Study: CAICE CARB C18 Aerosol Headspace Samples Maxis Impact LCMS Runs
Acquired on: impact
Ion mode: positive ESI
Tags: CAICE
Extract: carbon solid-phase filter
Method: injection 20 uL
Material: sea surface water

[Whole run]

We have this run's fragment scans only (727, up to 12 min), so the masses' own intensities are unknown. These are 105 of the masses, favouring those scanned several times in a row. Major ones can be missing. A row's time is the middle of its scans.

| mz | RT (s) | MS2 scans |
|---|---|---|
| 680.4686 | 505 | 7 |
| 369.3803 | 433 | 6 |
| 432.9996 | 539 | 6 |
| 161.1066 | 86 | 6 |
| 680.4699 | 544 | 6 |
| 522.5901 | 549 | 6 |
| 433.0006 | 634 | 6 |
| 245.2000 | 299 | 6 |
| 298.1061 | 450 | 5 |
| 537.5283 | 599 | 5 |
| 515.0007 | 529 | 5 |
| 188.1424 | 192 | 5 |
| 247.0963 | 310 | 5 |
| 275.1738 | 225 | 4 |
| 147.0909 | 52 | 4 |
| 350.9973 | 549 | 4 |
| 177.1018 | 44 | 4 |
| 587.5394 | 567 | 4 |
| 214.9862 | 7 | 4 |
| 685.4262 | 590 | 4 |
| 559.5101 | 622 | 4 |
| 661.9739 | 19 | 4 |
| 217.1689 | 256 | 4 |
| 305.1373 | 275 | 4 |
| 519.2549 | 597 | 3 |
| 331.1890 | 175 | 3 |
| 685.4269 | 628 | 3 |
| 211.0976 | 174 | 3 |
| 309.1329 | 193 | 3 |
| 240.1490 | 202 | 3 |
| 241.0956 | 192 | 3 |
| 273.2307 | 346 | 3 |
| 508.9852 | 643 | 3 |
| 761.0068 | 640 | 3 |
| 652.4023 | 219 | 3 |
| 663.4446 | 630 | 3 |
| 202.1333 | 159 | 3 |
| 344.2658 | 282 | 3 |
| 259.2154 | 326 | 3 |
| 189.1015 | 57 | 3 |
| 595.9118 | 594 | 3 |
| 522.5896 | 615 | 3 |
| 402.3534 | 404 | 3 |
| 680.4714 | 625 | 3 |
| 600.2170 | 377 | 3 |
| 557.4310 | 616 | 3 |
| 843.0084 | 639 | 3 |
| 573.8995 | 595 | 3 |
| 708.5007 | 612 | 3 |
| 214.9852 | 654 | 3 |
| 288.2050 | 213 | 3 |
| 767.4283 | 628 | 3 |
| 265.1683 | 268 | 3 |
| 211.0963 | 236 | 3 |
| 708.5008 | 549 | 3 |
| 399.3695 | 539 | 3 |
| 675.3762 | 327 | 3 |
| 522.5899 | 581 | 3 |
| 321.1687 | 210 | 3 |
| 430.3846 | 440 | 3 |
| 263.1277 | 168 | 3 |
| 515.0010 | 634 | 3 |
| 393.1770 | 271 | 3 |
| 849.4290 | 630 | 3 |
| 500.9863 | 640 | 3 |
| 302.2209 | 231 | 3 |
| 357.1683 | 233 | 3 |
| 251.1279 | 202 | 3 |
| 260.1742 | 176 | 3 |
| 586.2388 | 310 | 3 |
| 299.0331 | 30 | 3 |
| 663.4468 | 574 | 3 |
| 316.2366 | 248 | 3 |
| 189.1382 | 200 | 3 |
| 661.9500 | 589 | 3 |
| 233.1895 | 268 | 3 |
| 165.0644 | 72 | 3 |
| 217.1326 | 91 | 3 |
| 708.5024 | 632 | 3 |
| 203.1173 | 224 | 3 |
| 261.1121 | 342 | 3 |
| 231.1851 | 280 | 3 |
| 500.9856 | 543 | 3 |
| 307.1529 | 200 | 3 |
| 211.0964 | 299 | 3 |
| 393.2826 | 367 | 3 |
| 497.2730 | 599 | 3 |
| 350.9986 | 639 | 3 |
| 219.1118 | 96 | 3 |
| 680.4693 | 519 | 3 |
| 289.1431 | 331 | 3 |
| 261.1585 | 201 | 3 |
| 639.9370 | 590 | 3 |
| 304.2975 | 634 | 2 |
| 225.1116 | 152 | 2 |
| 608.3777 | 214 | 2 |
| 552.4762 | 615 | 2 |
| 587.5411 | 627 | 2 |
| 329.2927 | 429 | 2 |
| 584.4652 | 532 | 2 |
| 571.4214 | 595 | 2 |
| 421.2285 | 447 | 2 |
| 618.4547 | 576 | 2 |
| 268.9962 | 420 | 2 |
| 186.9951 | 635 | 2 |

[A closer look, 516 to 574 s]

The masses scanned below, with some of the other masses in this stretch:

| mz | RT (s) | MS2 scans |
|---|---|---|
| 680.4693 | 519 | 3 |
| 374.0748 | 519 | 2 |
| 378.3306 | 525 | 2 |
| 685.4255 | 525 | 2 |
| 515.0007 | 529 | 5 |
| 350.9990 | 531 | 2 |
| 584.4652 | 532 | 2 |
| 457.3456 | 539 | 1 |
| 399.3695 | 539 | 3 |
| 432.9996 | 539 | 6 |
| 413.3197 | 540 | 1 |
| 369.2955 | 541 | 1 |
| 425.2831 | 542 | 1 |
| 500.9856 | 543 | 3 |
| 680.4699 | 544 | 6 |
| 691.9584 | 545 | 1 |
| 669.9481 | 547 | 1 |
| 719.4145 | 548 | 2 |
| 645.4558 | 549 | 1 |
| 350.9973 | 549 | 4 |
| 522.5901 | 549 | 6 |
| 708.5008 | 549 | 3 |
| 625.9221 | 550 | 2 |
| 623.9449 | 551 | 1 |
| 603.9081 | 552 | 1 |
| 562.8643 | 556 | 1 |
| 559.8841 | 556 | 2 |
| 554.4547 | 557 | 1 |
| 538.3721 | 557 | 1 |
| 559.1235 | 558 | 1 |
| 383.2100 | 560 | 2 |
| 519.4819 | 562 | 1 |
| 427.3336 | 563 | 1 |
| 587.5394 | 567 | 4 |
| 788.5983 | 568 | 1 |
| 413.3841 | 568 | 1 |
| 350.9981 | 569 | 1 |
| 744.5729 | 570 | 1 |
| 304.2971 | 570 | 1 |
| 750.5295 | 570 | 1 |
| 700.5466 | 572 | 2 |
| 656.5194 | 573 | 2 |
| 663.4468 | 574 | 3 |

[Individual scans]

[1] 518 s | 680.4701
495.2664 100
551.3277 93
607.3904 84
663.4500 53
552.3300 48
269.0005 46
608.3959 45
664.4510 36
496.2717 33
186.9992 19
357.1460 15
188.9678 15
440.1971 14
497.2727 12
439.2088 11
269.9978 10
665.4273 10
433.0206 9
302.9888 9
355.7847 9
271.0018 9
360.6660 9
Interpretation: Best ion formula, uncertain: C42H67NO4P+. (p = 0.63).
Peaks:
664.4510 C41H63NO4P+
663.4500 C42H64O4P+
607.3904 C38H56O4P+
552.3300 C33H47NO4P+
551.3277 C34H48O4P+
495.2664 C30H40O4P+
440.1971 C25H31NO4P+

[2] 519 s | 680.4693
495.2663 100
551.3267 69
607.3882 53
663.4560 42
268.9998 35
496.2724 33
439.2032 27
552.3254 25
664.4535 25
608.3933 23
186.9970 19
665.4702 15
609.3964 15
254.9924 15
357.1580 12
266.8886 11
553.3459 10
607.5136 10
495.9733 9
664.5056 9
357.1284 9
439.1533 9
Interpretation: Best ion formula, uncertain: C42H67NO4P+. (p = 0.63).
Peaks:
664.4535 C41H63NO4P+
663.4560 C42H64O4P+
607.3882 C38H56O4P+
553.3459 C34H50O4P+
552.3254 C33H47NO4P+
551.3267 C34H48O4P+
495.2663 C30H40O4P+
439.2032 C26H32O4P+
357.1580 C21H26O3P+

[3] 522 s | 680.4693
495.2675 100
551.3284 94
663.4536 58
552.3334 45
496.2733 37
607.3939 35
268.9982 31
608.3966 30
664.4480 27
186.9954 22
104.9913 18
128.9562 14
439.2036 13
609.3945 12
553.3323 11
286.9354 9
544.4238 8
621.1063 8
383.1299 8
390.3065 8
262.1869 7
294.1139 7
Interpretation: Best ion formula, uncertain: C42H67NO4P+. (p = 0.63).
Peaks:
664.4480 C41H63NO4P+
663.4536 C42H64O4P+
607.3939 C38H56O4P+
551.3284 C34H48O4P+
495.2675 C30H40O4P+
439.2036 C26H32O4P+

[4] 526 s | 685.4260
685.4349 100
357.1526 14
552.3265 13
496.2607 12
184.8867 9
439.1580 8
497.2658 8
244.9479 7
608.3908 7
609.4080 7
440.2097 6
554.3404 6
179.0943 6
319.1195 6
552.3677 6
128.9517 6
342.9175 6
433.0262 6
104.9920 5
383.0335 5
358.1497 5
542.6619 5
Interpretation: Best ion formula, uncertain: C42H63NaO4P+. Another ion of the same compound would help confirm this.

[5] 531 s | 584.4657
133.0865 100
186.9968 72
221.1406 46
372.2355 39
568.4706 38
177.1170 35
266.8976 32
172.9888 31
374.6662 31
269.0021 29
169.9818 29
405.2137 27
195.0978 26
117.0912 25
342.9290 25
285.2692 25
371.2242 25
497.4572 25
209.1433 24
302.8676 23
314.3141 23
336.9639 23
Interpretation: Best ion formula, uncertain: C30H66NO9+. This scan alone may not settle the call. Much of the strong signal is not assigned to this ion.

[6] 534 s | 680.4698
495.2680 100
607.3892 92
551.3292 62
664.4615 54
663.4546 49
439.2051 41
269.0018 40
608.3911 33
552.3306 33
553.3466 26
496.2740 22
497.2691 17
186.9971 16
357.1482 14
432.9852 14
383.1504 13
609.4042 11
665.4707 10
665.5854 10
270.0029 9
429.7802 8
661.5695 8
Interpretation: Best ion formula, uncertain: C42H67NO4P+. (p = 0.63).
Peaks:
663.4546 C42H64O4P+
609.4042 C38H58O4P+
607.3892 C38H56O4P+
553.3466 C34H50O4P+
551.3292 C34H48O4P+
495.2680 C30H40O4P+
439.2051 C26H32O4P+

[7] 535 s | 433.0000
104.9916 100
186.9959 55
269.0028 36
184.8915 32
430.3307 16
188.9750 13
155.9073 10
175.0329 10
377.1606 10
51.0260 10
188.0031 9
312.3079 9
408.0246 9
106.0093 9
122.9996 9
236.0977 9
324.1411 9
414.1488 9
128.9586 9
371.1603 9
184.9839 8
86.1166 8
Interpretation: Reads as salt cluster ion (C10H15O10Na6+). This scan alone may not settle the call. (p = 0.70)

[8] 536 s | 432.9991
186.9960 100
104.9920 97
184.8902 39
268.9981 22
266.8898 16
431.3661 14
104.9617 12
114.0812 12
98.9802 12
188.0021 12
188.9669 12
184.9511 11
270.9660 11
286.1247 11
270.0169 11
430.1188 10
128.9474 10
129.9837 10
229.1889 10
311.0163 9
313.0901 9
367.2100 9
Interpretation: Reads as salt cluster ion (C10H15O10Na6+). This scan alone may not settle the call. (p = 0.60)

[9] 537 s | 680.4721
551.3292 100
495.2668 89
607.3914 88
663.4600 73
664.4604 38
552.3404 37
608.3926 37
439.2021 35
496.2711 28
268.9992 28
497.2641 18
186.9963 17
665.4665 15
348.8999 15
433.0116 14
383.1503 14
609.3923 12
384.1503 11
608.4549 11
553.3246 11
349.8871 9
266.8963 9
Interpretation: Best ion formula, uncertain: C42H67NO4P+. (p = 0.86). Likely class: Organic phosphoric acids and derivatives.
Peaks:
663.4600 C42H64O4P+
607.3914 C38H56O4P+
551.3292 C34H48O4P+
495.2668 C30H40O4P+
439.2021 C26H32O4P+

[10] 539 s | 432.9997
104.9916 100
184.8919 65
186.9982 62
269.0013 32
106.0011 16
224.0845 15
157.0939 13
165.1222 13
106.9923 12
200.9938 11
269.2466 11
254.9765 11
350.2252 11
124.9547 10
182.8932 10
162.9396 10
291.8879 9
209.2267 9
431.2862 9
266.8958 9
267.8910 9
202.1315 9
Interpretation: Reads as salt cluster ion (C10H15O10Na6+). This scan alone may not settle the call. (p = 0.81)

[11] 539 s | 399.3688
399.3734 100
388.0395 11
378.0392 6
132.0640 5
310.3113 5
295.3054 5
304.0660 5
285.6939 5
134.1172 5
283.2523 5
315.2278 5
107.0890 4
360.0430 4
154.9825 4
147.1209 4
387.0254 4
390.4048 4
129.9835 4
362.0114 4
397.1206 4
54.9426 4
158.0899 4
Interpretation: By mass alone: 134.1172 C6H16NO2+, 132.0640 C5H10NO3+.

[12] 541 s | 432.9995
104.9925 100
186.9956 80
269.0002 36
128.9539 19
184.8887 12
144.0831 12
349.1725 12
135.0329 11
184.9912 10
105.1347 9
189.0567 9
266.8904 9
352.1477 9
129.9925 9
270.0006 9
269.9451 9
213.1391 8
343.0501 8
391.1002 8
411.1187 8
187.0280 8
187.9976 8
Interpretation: Reads as salt cluster ion (C10H15O10Na6+). This scan alone may not settle the call. (p = 0.78)

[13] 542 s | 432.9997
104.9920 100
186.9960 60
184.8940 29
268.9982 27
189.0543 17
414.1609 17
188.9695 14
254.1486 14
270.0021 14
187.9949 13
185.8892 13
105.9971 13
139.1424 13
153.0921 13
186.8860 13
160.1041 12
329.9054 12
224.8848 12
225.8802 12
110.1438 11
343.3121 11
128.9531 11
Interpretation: Reads as salt cluster ion (C10H15O10Na6+). This scan alone may not settle the call. (p = 0.81)

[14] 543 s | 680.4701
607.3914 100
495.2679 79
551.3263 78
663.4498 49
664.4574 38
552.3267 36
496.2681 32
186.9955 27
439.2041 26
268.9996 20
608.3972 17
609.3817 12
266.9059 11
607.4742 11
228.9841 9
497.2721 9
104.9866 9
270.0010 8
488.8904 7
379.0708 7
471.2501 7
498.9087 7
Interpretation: Best ion formula, uncertain: C42H67NO4P+. (p = 0.63).
Peaks:
663.4498 C42H64O4P+
607.3914 C38H56O4P+
551.3263 C34H48O4P+
495.2679 C30H40O4P+
439.2041 C26H32O4P+

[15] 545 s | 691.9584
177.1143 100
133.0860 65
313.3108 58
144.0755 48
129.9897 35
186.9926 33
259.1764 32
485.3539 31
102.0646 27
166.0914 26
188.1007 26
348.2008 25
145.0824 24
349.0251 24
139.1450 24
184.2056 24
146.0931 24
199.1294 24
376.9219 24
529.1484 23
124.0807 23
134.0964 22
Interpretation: By mass alone: 102.0646 C3H8N3O+.

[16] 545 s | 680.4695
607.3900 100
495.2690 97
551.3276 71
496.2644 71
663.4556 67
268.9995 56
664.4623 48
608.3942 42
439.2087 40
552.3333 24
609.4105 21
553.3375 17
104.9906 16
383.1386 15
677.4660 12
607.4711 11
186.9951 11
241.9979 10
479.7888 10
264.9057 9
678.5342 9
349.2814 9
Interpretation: Best ion formula, uncertain: C42H67NO4P+. (p = 0.63).
Peaks:
663.4556 C42H64O4P+
609.4105 C38H58O4P+
607.3900 C38H56O4P+
553.3375 C34H50O4P+
551.3276 C34H48O4P+
496.2644 C29H39NO4P+
495.2690 C30H40O4P+
383.1386 C22H24O4P+

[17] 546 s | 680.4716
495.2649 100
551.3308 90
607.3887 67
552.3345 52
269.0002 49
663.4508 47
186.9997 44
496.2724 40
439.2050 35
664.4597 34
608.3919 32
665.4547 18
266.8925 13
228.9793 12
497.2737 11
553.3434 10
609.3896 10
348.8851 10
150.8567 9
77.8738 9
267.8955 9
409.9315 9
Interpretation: Best ion formula, uncertain: C42H67NO4P+. (p = 0.86). Likely class: Organic phosphoric acids and derivatives.
Peaks:
663.4508 C42H64O4P+
607.3887 C38H56O4P+
553.3434 C34H50O4P+
551.3308 C34H48O4P+
495.2649 C30H40O4P+
439.2050 C26H32O4P+

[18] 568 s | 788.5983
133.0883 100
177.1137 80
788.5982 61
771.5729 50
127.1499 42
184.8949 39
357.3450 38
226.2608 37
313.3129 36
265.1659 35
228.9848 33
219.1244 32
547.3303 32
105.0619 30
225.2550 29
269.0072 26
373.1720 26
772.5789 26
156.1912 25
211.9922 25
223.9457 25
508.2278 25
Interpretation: Neutral losses: NH3 to 771.5729. By mass alone: 127.1499 C9H19+.

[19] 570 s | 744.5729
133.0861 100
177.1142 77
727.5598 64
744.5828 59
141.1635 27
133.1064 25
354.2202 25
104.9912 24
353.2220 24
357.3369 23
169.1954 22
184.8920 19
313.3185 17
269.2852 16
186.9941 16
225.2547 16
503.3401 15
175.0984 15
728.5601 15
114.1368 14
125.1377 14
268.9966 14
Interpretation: By mass alone: 169.1954 C12H25+, 141.1635 C10H21+.

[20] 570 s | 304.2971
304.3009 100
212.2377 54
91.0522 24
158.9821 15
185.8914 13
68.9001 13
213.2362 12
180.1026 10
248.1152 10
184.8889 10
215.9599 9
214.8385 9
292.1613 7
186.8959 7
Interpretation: [M]+ of C21H38N; a weak lead is Benzododecinium, CCCCCCCCCCCC[N+](C)(C)Cc1ccccc1 or something close to it.

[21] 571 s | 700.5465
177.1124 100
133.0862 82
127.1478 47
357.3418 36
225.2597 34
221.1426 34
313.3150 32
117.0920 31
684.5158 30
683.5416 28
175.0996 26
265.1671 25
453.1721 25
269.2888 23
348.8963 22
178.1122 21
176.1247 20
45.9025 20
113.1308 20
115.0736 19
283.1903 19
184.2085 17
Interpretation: By mass alone: 127.1478 C9H19+, 113.1308 C8H17+.

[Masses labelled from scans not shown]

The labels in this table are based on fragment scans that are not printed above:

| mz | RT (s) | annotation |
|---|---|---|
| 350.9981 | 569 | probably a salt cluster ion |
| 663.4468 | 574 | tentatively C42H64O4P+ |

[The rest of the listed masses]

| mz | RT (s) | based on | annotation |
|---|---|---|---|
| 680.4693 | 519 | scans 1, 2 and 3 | tentatively C42H67NO4P+ |
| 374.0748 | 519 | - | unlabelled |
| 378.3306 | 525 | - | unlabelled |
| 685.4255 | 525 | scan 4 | tentatively C42H63NaO4P+ |
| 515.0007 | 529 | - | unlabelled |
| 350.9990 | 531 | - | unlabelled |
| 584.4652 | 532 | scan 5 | tentatively C30H66NO9+ (the spectrum may be mixed) |
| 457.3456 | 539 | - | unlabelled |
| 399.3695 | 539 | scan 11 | unlabelled |
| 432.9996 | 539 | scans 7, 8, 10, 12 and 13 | probably a salt cluster ion |
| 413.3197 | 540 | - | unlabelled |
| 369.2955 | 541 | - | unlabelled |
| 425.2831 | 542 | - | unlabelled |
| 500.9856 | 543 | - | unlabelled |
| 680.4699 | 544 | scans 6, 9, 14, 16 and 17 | tentatively C42H67NO4P+ |
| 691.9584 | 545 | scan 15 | unlabelled |
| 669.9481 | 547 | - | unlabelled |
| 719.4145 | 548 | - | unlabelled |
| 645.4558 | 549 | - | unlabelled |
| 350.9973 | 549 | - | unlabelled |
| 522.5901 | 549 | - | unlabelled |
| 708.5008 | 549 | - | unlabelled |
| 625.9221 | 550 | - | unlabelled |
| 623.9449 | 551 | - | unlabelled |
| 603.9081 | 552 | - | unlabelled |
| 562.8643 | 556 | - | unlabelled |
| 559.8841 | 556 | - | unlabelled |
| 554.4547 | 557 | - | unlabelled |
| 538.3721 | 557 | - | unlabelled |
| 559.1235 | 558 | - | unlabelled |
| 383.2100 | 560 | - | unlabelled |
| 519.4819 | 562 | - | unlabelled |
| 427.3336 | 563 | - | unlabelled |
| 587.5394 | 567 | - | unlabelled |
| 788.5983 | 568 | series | likely an ethoxylated polymer, in a series with steps of C2H4O |
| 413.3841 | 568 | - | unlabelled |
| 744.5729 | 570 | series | likely an ethoxylated polymer, in a series with steps of C2H4O |
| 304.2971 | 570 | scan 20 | tentatively Benzododecinium or an isomer, C21H38N [M]+, usually a lab contaminant |
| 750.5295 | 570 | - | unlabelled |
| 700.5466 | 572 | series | likely an ethoxylated polymer, in a series with steps of C2H4O |
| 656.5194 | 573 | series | likely an ethoxylated polymer, in a series with steps of C2H4O |